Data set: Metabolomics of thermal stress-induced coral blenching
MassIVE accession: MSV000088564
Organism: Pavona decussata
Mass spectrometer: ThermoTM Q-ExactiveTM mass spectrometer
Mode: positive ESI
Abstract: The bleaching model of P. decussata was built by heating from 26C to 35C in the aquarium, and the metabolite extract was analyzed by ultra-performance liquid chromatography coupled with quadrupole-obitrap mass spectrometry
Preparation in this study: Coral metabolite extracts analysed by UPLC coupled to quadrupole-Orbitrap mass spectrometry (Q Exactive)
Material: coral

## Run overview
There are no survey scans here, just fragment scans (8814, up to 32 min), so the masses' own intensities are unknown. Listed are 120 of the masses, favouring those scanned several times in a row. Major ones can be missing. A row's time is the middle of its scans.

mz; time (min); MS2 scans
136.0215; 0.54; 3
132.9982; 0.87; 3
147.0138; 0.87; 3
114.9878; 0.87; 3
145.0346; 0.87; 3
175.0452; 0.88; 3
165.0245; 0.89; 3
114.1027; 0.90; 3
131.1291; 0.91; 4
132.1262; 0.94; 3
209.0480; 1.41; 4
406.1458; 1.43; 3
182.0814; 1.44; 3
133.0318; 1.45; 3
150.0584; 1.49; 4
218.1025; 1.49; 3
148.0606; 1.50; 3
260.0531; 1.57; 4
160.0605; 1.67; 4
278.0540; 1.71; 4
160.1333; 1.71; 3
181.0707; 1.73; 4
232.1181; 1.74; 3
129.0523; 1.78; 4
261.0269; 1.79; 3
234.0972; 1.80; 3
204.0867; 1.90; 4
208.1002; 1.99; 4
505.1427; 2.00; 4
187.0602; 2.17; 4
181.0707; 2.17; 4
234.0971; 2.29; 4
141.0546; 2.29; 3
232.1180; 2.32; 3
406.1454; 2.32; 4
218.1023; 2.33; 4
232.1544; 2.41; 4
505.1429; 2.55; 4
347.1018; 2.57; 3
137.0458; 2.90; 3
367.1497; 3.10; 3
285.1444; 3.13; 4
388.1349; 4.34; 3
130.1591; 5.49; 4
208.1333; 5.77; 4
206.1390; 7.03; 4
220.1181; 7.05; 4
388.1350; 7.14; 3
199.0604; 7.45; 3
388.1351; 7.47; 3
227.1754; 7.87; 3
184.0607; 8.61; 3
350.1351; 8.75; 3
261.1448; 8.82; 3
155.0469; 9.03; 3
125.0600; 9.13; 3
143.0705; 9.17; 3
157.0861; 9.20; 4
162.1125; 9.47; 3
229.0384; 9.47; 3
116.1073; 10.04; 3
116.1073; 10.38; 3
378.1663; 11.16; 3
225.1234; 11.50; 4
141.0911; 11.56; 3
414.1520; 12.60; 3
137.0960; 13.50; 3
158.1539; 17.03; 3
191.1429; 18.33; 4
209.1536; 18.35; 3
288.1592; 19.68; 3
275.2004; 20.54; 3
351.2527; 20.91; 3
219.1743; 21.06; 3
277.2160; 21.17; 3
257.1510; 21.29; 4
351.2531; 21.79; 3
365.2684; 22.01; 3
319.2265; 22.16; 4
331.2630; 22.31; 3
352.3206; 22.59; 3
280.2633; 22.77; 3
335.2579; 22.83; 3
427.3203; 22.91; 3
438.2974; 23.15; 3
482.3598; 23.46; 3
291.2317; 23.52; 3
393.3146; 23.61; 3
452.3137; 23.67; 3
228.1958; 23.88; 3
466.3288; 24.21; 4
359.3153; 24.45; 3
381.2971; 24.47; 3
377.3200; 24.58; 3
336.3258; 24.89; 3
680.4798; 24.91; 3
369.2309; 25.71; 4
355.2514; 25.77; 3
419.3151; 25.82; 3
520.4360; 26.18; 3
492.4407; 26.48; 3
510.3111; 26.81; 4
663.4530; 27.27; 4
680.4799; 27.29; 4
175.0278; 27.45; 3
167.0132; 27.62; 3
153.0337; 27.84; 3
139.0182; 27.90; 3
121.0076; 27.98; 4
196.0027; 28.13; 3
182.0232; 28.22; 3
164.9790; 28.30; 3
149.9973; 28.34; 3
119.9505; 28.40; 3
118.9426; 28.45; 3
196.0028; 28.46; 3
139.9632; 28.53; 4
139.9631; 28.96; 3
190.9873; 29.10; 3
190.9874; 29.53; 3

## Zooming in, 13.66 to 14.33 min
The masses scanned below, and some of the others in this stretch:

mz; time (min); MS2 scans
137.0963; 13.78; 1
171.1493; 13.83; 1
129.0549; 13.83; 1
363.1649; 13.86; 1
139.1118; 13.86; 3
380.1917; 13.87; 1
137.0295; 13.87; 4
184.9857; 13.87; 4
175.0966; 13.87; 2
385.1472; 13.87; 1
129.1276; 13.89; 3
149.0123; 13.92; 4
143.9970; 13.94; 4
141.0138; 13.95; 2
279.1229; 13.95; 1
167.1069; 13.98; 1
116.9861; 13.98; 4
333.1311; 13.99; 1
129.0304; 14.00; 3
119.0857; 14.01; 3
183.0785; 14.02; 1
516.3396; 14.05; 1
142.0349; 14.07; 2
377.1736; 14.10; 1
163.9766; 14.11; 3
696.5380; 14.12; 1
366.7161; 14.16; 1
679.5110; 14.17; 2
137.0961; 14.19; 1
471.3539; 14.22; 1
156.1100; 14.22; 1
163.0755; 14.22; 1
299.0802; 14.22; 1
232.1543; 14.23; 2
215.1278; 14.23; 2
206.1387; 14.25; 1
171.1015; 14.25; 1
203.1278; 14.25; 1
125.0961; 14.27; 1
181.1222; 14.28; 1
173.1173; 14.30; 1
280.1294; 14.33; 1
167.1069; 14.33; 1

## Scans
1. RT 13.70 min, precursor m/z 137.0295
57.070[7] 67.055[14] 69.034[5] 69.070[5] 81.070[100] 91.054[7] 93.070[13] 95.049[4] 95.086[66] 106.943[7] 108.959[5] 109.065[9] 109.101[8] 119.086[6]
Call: Low-mass fragments fit 91.054 C7H7+.

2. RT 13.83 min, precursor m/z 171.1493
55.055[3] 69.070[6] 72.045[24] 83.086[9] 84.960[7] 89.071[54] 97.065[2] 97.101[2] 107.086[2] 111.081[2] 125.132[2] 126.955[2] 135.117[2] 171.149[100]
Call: Tentatively 3-Cyclohexyl-1,1-dimethylurea, CN(C)C(=O)NC1CCCCC1 (C9H18N2O, [M+H]+). (p = 0.62).
Chance of each structure for C9H18N2O [M+H]+: 3-Cyclohexyl-1,1-dimethylurea, CN(C)C(=O)NC1CCCCC1 (0.62); not listed (0.38)
Peaks: 55.055 = C4H7+ (loss of C5H12N2O); 69.070 = C5H9+ (loss of C4H10N2O); 72.045 = C3H6NO+ (loss of C6H13N); 83.086 = C6H11+ (loss of C3H8N2O); 89.071 = C3H9N2O+ (loss of C6H10); 97.101 = C7H13+ (loss of C2H6N2O); 111.081 = C7H11O+ (loss of C2H8N2); 171.149 = precursor

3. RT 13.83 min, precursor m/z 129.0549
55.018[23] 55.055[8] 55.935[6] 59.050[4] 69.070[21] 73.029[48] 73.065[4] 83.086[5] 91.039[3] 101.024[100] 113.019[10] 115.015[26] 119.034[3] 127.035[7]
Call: Ion formula C6H9O3+; adduct and structure open. May be an in-source fragment. (p = 0.99).
Peaks: 55.018 = C3H3O+ (loss of C3H6O2); 55.055 = C4H7+ (loss of C2H2O3); 73.029 = C3H5O2+ (loss of C3H4O); 101.024 = C4H5O3+ (loss of C2H4)

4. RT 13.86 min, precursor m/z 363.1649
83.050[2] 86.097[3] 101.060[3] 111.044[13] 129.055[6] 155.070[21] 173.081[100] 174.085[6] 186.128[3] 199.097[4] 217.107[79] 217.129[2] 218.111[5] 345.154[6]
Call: Tentatively O=C(O)CCCCC(=O)OCCOCCOC(=O)CCCCC(=O)O (C16H26O9, [M+H]+). (p = 0.57).
Chance of each structure for C16H26O9 [M+H]+: O=C(O)CCCCC(=O)OCCOCCOC(=O)CCCCC(=O)O (0.57); not listed (0.43)
Peaks: 111.044 = C6H7O2+; 129.055 = C6H9O3+; 155.070 = C8H11O3+; 173.081 = C8H13O4+ (loss of C8H14O5); 217.107 = C10H17O5+ (loss of C6H10O4); 345.154 = C16H25O8+ (loss of H2O)

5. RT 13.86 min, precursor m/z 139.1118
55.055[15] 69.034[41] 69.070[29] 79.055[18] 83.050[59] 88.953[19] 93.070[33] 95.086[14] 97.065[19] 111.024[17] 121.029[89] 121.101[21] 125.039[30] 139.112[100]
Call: Ion formula C9H15O+; adduct and structure open. (p = 1.00).
Peaks: 55.055 = C4H7+ (loss of C5H8O); 69.034 = C4H5O+ (loss of C5H10); 69.070 = C5H9+ (loss of C4H6O); 79.055 = C6H7+ (loss of C3H8O); 83.050 = C5H7O+ (loss of C4H8); 93.070 = C7H9+ (loss of C2H6O); 95.086 = C7H11+ (loss of C2H4O); 97.065 = C6H9O+ (loss of C3H6); 121.101 = C9H13+ (loss of H2O); 139.112 = precursor

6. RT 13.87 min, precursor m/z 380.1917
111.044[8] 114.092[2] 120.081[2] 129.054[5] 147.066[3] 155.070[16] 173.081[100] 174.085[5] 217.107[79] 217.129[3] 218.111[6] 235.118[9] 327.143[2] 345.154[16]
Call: Elutes with scan 4, and the two masses fit one molecule, C16H26O9, as [M+H]+ there and [M+NH4]+ here. Likely O=C(O)CCCCC(=O)OCCOCCOC(=O)CCCCC(=O)O (C16H26O9, [M+NH4]+). (p = 0.78).
Chance of each structure for C16H26O9 [M+NH4]+: O=C(O)CCCCC(=O)OCCOCCOC(=O)CCCCC(=O)O (0.78); not listed (0.22)
Peaks: 111.044 = C6H7O2+; 129.054 = C6H9O3+ from *C(=O)CCCCC(=O)O; 155.070 = C8H11O3+; 173.081 = C8H13O4+ from *CCOC(=O)CCCCC(=O)O; 217.107 = C10H17O5+ from *CCOCCOC(=O)CCCCC(=O)O; 235.118 = C10H19O6+ from *OCCOCCOC(=O)CCCCC(=O)O; 345.154 = C16H25O8+ (loss of H2O + NH3)

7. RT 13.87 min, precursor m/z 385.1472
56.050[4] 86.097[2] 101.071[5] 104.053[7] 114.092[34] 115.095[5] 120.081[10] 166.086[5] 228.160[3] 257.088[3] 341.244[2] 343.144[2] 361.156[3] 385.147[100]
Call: Elutes with scan 6, and the two masses fit one molecule, C16H26O9, as [M+NH4]+ there and [M+Na]+ here. From this scan alone: Low-mass fragments fit 120.081 C8H10N+, 114.092 C6H12NO+, 101.071 C4H9N2O+, 86.097 C5H12N+.

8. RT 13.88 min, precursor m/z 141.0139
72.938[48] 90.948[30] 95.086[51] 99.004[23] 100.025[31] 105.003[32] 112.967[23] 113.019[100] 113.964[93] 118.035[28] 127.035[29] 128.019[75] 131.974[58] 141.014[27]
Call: Reads as inorganic or metal-containing ion. This scan alone may not settle the call. (p = 0.78)

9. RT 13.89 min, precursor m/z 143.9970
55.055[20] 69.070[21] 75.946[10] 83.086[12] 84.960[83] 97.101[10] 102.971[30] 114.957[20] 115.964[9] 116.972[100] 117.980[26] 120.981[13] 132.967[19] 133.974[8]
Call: Reads as inorganic or metal-containing ion. (p = 0.80)

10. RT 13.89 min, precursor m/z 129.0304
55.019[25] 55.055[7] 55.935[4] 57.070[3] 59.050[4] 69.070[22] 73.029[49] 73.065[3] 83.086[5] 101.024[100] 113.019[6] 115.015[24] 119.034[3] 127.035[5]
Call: Low-mass fragments fit 101.024 C4H5O3+, 73.029 C3H5O2+, 55.019 C3H3O+.

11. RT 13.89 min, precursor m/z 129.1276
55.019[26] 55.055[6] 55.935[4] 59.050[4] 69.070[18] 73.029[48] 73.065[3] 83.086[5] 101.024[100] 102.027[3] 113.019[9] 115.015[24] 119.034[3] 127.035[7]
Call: Best ion formula, uncertain: C8H17O+. Some main peaks are unassigned, so the spectrum may be mixed.

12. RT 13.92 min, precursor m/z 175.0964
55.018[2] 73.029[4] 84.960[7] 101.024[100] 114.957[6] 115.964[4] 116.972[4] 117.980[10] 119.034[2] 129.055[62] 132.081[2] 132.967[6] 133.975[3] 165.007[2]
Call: Tentatively Diethyl succinate, CCOC(=O)CCC(=O)OCC (C8H14O4, [M+H]+). (p = 0.61).
Chance of each structure for C8H14O4 [M+H]+: Diethyl succinate, CCOC(=O)CCC(=O)OCC (0.61); not listed (0.39)
Peaks: 101.024 = C4H5O3+ (loss of C4H10O); 129.055 = C6H9O3+ (loss of C2H6O)

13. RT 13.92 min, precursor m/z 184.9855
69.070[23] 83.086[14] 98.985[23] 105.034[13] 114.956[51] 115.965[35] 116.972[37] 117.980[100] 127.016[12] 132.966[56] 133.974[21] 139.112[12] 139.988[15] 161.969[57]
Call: Reads as inorganic or metal-containing ion. (p = 0.80)

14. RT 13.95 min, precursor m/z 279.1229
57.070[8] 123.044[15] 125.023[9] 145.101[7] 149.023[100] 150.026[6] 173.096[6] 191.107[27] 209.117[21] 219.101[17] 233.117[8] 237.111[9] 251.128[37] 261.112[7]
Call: Likely formula C15H18O5 ([M+H]+, ion C15H19O5+). (p = 0.90).
Peaks: 57.070 = C4H9+; 123.044 = C7H7O2+ (loss of C8H12O3); 125.023 = C6H5O3+ (loss of C9H14O2); 145.101 = C11H13+ (loss of C4H6O5); 149.023 = C8H5O3+ (loss of C7H14O2); 173.096 = C12H13O+ (loss of C3H6O4); 191.107 = C12H15O2+ (loss of C3H4O3); 209.117 = C12H17O3+ (loss of C3H2O2); 219.101 = C13H15O3+ (loss of C2H4O2); 233.117 = C14H17O3+ (loss of CH2O2); 251.128 = C14H19O4+ (loss of CO)

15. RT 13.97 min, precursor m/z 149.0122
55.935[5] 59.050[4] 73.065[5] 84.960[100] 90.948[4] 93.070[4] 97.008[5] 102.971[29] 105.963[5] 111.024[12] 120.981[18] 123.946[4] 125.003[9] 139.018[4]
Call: Likely calcium adduct ion: CaC3H9O4+. (p = 0.72)

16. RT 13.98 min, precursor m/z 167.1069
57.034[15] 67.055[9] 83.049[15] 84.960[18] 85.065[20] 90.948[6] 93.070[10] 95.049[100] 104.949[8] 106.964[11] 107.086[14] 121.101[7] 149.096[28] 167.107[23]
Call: Ion formula C10H15O2+; adduct and structure open. (p = 1.00).
Peaks: 57.034 = C3H5O+ (loss of C7H10O); 67.055 = C5H7+ (loss of C5H8O2); 83.049 = C5H7O+ (loss of C5H8O); 85.065 = C5H9O+ (loss of C5H6O); 93.070 = C7H9+ (loss of C3H6O2); 95.049 = C6H7O+ (loss of C4H8O); 107.086 = C8H11+ (loss of C2H4O2); 121.101 = C9H13+ (loss of CH2O2); 149.096 = C10H13O+ (loss of H2O); 167.107 = precursor

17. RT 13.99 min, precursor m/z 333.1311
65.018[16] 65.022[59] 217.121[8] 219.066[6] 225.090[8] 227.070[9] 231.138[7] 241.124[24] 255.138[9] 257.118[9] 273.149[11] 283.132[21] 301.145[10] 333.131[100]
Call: Unknown.

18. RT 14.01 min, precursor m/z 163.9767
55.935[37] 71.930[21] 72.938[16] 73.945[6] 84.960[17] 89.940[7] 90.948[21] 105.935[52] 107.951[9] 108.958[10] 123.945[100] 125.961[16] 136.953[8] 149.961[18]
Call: Reads as inorganic or metal-containing ion. (p = 0.80)

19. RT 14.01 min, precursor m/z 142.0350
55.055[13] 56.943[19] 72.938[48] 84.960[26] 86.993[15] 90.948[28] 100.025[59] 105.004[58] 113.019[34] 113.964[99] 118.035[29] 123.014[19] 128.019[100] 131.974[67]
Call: Precursor loses C2H2O to 100.025.

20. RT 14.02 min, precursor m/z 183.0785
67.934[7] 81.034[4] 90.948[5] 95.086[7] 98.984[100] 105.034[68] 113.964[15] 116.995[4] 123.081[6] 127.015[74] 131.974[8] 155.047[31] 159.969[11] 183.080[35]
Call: Likely Triethyl phosphate, CCOP(=O)(OCC)OCC (C6H15O4P, [M+H]+). This scan alone may not settle the call. (p = 0.82).
Chance of each structure for C6H15O4P [M+H]+: Triethyl phosphate, CCOP(=O)(OCC)OCC (0.82); not listed (0.18)
Peaks: 81.034 = C5H5O+; 98.984 = H4O4P+ (loss of C6H12); 127.015 = C2H8O4P+ (loss of C4H8); 155.047 = C4H12O4P+ (loss of C2H4); 183.080 = precursor

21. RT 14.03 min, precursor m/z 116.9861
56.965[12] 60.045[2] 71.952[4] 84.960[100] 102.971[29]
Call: Reads as inorganic or metal-containing ion. (p = 0.80)

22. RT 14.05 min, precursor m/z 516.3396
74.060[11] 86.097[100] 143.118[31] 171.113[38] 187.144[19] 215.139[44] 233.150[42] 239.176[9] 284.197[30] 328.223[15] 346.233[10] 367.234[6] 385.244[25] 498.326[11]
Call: Likely formula C24H45N5O7 ([M+H]+, ion C24H46N5O7+). (p = 0.99).
Peaks: 74.060 = C3H8NO+; 86.097 = C5H12N+; 143.118 = C7H15N2O+; 171.113 = C8H15N2O2+; 187.144 = C9H19N2O2+; 215.139 = C10H19N2O3+; 233.150 = C10H21N2O4+; 239.176 = C13H23N2O2+; 284.197 = C14H26N3O3+; 328.223 = C16H30N3O4+ (loss of C8H16N2O3); 346.233 = C16H32N3O5+ (loss of C8H14N2O2); 367.234 = C18H31N4O4+ (loss of C6H15NO3); 385.244 = C18H33N4O5+ (loss of C6H13NO2)

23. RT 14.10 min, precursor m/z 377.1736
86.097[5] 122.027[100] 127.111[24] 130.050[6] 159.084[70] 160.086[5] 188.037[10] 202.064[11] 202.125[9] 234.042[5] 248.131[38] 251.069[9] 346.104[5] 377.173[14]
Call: Likely formula C16H28N2O6S ([M+H]+, ion C16H29N2O6S+). (p = 0.96). Likely class: Carboxylic acids and derivatives.
Chance of each structure for C16H28N2O6S [M+H]+: CCCCCC(=O)CCSCC(NC(=O)CCC(N)C(=O)O)C(=O)O (in silico) (0.22); not listed (0.78)
Peaks: 86.097 = C5H12N+; 122.027 = C3H8NO2S+; 127.111 = C8H15O+; 130.050 = C5H8NO3+; 159.084 = C8H15OS+; 248.131 = C11H22NO3S+ (loss of C5H7NO3); 251.069 = C8H15N2O5S+ (loss of C8H14O); 377.173 = precursor

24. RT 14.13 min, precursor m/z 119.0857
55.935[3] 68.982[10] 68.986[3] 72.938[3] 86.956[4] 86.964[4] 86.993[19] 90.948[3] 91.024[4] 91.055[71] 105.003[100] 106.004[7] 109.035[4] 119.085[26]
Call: Best ion formula, uncertain: C9H11+. This ion alone may not settle the call.

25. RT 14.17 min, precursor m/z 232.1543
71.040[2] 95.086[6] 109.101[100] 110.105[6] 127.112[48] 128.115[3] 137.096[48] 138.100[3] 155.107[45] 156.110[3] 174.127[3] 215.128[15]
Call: Ion formula C11H22NO4+; adduct and structure open. (p = 1.00).
Peaks: 95.086 = C7H11+ (loss of C4H11NO4); 109.101 = C8H13+ (loss of C3H9NO4); 127.112 = C8H15O+ (loss of C3H7NO3); 137.096 = C9H13O+; 155.107 = C9H15O2+ (loss of C2H7NO2); 215.128 = C11H19O4+ (loss of NH3)

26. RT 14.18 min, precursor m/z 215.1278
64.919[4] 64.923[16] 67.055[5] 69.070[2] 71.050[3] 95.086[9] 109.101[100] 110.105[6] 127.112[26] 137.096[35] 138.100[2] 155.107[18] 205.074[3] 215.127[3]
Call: Likely formula C11H18O4 ([M+H]+, ion C11H19O4+). (p = 0.94).
Peaks: 67.055 = C5H7+ (loss of C6H12O4); 95.086 = C7H11+ (loss of C4H8O4); 109.101 = C8H13+ (loss of C3H6O4); 127.112 = C8H15O+ (loss of C3H4O3); 137.096 = C9H13O+ (loss of C2H6O3); 155.107 = C9H15O2+ (loss of C2H4O2); 215.127 = precursor

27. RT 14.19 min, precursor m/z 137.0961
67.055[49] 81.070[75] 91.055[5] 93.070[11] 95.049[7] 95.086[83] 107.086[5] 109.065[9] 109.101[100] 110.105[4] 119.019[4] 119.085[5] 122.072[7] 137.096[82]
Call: Ion formula C9H13O+; adduct and structure open. (p = 1.00).
Peaks: 67.055 = C5H7+ (loss of C4H6O); 81.070 = C6H9+ (loss of C3H4O); 91.055 = C7H7+ (loss of C2H6O); 93.070 = C7H9+ (loss of C2H4O); 95.049 = C6H7O+ (loss of C3H6); 95.086 = C7H11+ (loss of C2H2O); 107.086 = C8H11+ (loss of CH2O); 109.065 = C7H9O+ (loss of C2H4); 109.101 = C8H13+ (loss of CO); 119.085 = C9H11+ (loss of H2O); 137.096 = precursor

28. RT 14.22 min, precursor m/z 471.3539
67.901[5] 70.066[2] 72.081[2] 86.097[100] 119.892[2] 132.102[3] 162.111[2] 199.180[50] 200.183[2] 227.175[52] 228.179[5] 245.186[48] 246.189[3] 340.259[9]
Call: Likely formula C24H46N4O5 ([M+H]+, ion C24H47N4O5+). (p = 0.99).
Peaks: 86.097 = C5H12N+; 199.180 = C11H23N2O+; 227.175 = C12H23N2O2+; 245.186 = C12H25N2O3+; 340.259 = C18H34N3O3+ (loss of C6H13NO2)

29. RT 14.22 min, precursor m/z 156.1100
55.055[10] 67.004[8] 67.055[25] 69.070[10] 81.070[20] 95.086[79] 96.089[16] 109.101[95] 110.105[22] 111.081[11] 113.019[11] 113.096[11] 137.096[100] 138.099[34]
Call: Likely formula C9H14O2 ([M+H]+, ion C9H15O2+). What was isolated is the M+1 isotope of that ion. (p = 0.92)

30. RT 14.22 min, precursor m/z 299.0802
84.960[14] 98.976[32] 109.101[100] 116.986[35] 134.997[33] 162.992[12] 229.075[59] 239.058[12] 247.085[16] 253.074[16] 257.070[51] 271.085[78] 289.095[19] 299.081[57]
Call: Precursor loses CO to 271.085, C2H2O to 257.070. Low-mass fragments fit 109.101 C8H13+.

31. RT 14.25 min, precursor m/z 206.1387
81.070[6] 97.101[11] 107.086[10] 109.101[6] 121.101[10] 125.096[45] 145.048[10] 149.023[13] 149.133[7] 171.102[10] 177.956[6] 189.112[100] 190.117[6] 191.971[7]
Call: Tentatively Azelaic acid, O=C(O)CCCCCCCC(=O)O (C9H16O4, [M+NH4]+). (p = 0.69).
Chance of each structure for C9H16O4 [M+NH4]+: Azelaic acid, O=C(O)CCCCCCCC(=O)O (0.69); Nonate, CCCCCC(CC(=O)O)C(=O)O (0.03); not listed (0.28)
Peaks: 81.070 = C6H9+; 97.101 = C7H13+ (loss of C2H7NO4); 107.086 = C8H11+; 109.101 = C8H13+; 125.096 = C8H13O+; 171.102 = C9H15O3+ (loss of H2O + NH3); 189.112 = C9H17O4+ (loss of NH3)

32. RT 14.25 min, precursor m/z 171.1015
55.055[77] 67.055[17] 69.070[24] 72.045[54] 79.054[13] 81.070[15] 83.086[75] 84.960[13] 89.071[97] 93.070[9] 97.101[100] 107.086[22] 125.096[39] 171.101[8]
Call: Appears at about the same time as scan 31, and the two masses fit one molecule, C9H16O4, as [M+NH4]+ there and [M+H-H2O]+ here. The ion is then C9H15O3+.
Peaks: 55.055 = C4H7+ (loss of C5H8O3); 67.055 = C5H7+ (loss of C4H8O3); 69.070 = C5H9+ (loss of C4H6O3); 79.054 = C6H7+ (loss of C3H8O3); 81.070 = C6H9+ (loss of C3H6O3); 83.086 = C6H11+ (loss of C3H4O3); 93.070 = C7H9+ (loss of C2H6O3); 97.101 = C7H13+ (loss of C2H2O3); 107.086 = C8H11+ (loss of CH2O2 + H2O); 125.096 = C8H13O+ (loss of CH2O2); 171.101 = precursor

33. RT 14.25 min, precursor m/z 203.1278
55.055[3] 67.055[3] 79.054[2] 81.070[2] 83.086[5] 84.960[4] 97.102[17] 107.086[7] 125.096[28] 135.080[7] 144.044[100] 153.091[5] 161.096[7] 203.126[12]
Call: Best ion formula, uncertain: C10H19O4+. Some main peaks are unassigned, so the spectrum may be mixed.

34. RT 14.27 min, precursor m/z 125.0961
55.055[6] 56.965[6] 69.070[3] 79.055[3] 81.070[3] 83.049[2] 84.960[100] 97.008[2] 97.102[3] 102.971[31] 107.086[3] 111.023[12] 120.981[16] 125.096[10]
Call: Likely formula C8H12O ([M+H]+, ion C8H13O+). Some main peaks are unassigned, so the spectrum may be mixed.

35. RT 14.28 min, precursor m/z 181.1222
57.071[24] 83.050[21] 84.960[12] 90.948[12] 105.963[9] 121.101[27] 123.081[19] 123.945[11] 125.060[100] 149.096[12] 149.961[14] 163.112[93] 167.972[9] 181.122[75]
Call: Likely formula C11H16O2 ([M+H]+, ion C11H17O2+). (p = 0.82).
Peaks: 57.071 = C4H9+ (loss of C7H8O2); 83.050 = C5H7O+ (loss of C6H10O); 121.101 = C9H13+ (loss of C2H4O2); 123.081 = C8H11O+ (loss of C3H6O); 125.060 = C7H9O2+ (loss of C4H8); 149.096 = C10H13O+ (loss of CH4O); 163.112 = C11H15O+ (loss of H2O); 181.122 = precursor

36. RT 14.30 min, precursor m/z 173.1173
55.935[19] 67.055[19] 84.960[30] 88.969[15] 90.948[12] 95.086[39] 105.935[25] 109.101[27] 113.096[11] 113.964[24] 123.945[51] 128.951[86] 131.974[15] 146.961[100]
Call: Likely formula C9H16O3 ([M+H]+, ion C9H17O3+). Some main peaks are unassigned, so the spectrum may be mixed.

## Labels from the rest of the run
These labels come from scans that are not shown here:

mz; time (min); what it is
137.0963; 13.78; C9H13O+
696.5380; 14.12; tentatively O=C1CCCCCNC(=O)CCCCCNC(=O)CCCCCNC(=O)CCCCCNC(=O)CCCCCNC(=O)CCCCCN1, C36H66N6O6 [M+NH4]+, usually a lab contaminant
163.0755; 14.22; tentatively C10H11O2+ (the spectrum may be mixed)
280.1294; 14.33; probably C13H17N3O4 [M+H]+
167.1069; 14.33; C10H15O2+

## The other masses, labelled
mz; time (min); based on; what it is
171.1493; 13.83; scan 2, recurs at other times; tentatively 3-Cyclohexyl-1,1-dimethylurea, C9H18N2O [M+H]+ (perhaps background, or a peak's tail)
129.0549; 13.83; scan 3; C6H9O3+
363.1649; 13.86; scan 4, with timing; probably [M+H]+ of the molecule that gives 380.1917 (likely O=C(O)CCCCC(=O)OCCOCCOC(=O)CCCCC(=O)O), usually a lab contaminant
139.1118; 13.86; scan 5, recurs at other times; C9H15O+ (perhaps background, or a peak's tail)
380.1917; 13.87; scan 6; likely O=C(O)CCCCC(=O)OCCOCCOC(=O)CCCCC(=O)O, C16H26O9 [M+NH4]+, usually a lab contaminant
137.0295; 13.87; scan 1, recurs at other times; unknown (perhaps background, or a peak's tail)
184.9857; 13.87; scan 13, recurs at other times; probably an inorganic or metal-containing ion (perhaps background, or a peak's tail)
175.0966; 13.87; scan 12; tentatively Diethyl succinate, C8H14O4 [M+H]+
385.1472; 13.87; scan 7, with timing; probably [M+Na]+ of the molecule that gives 380.1917 (likely O=C(O)CCCCC(=O)OCCOCCOC(=O)CCCCC(=O)O), usually a lab contaminant
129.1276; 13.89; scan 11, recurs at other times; tentatively C8H17O+ (the spectrum may be mixed) (perhaps background, or a peak's tail)
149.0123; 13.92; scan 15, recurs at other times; probably a calcium adduct ion (perhaps background, or a peak's tail)
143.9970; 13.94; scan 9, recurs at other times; probably an inorganic or metal-containing ion (perhaps background, or a peak's tail)
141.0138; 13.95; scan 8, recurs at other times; probably an inorganic or metal-containing ion (perhaps background, or a peak's tail)
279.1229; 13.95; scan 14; probably C15H18O5 [M+H]+
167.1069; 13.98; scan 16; C10H15O2+
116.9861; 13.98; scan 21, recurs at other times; probably an inorganic or metal-containing ion (perhaps background, or a peak's tail)
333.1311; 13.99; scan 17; unknown
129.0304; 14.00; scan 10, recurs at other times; unknown (perhaps background, or a peak's tail)
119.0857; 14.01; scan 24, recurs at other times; tentatively C9H11+ (perhaps background, or a peak's tail)
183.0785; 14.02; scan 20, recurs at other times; likely Triethyl phosphate, C6H15O4P [M+H]+, usually a lab contaminant (perhaps background, or a peak's tail)
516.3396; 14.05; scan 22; probably C24H45N5O7 [M+H]+
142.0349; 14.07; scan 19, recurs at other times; unknown (perhaps background, or a peak's tail)
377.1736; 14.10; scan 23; probably C16H28N2O6S [M+H]+
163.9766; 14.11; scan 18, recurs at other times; probably an inorganic or metal-containing ion (perhaps background, or a peak's tail)
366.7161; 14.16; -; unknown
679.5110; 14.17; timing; probably [M+H]+ of the molecule that gives 696.5380 (C36H66N6O6), usually a lab contaminant
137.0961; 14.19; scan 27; C9H13O+
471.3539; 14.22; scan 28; probably C24H46N4O5 [M+H]+
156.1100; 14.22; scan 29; perhaps an isotope peak of C9H15O2+
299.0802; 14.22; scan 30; unknown
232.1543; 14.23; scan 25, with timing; probably [M+NH4]+ of the molecule that gives 215.1278 (C11H18O4)
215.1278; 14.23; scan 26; probably C11H18O4 [M+H]+
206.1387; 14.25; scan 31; tentatively Azelaic acid, C9H16O4 [M+NH4]+
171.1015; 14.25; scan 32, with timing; probably [M+H-H2O]+ of the molecule that gives 206.1387 (tentatively Azelaic acid)
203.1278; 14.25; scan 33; tentatively C10H19O4+ (the spectrum may be mixed)
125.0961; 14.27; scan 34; probably C8H12O [M+H]+ (the spectrum may be mixed)
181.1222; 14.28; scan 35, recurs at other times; probably C11H16O2 [M+H]+ (perhaps background, or a peak's tail)
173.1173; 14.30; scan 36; probably C9H16O3 [M+H]+ (the spectrum may be mixed)

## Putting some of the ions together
- At 13.87 min, 3 masses probably come from one molecule, likely O=C(O)CCCCC(=O)OCCOCCOC(=O)CCCCC(=O)O (C16H26O9), usually a lab contaminant: 380.1917 [M+NH4]+, 363.1649 [M+H]+ and 385.1472 [M+Na]+.
- At 14.12 min, 2 masses probably come from one molecule, tentatively O=C1CCCCCNC(=O)CCCCCNC(=O)CCCCCNC(=O)CCCCCNC(=O)CCCCCNC(=O)CCCCCN1 (C36H66N6O6), usually a lab contaminant: 696.5380 [M+NH4]+ and 679.5110 [M+H]+.
- At 14.23 min, 2 masses probably come from one molecule, C11H18O4: 215.1278 [M+H]+ and 232.1543 [M+NH4]+.
- At 14.25 min, 2 masses probably come from one molecule, tentatively Azelaic acid (C9H16O4): 206.1387 [M+NH4]+ and 171.1015 [M+H-H2O]+.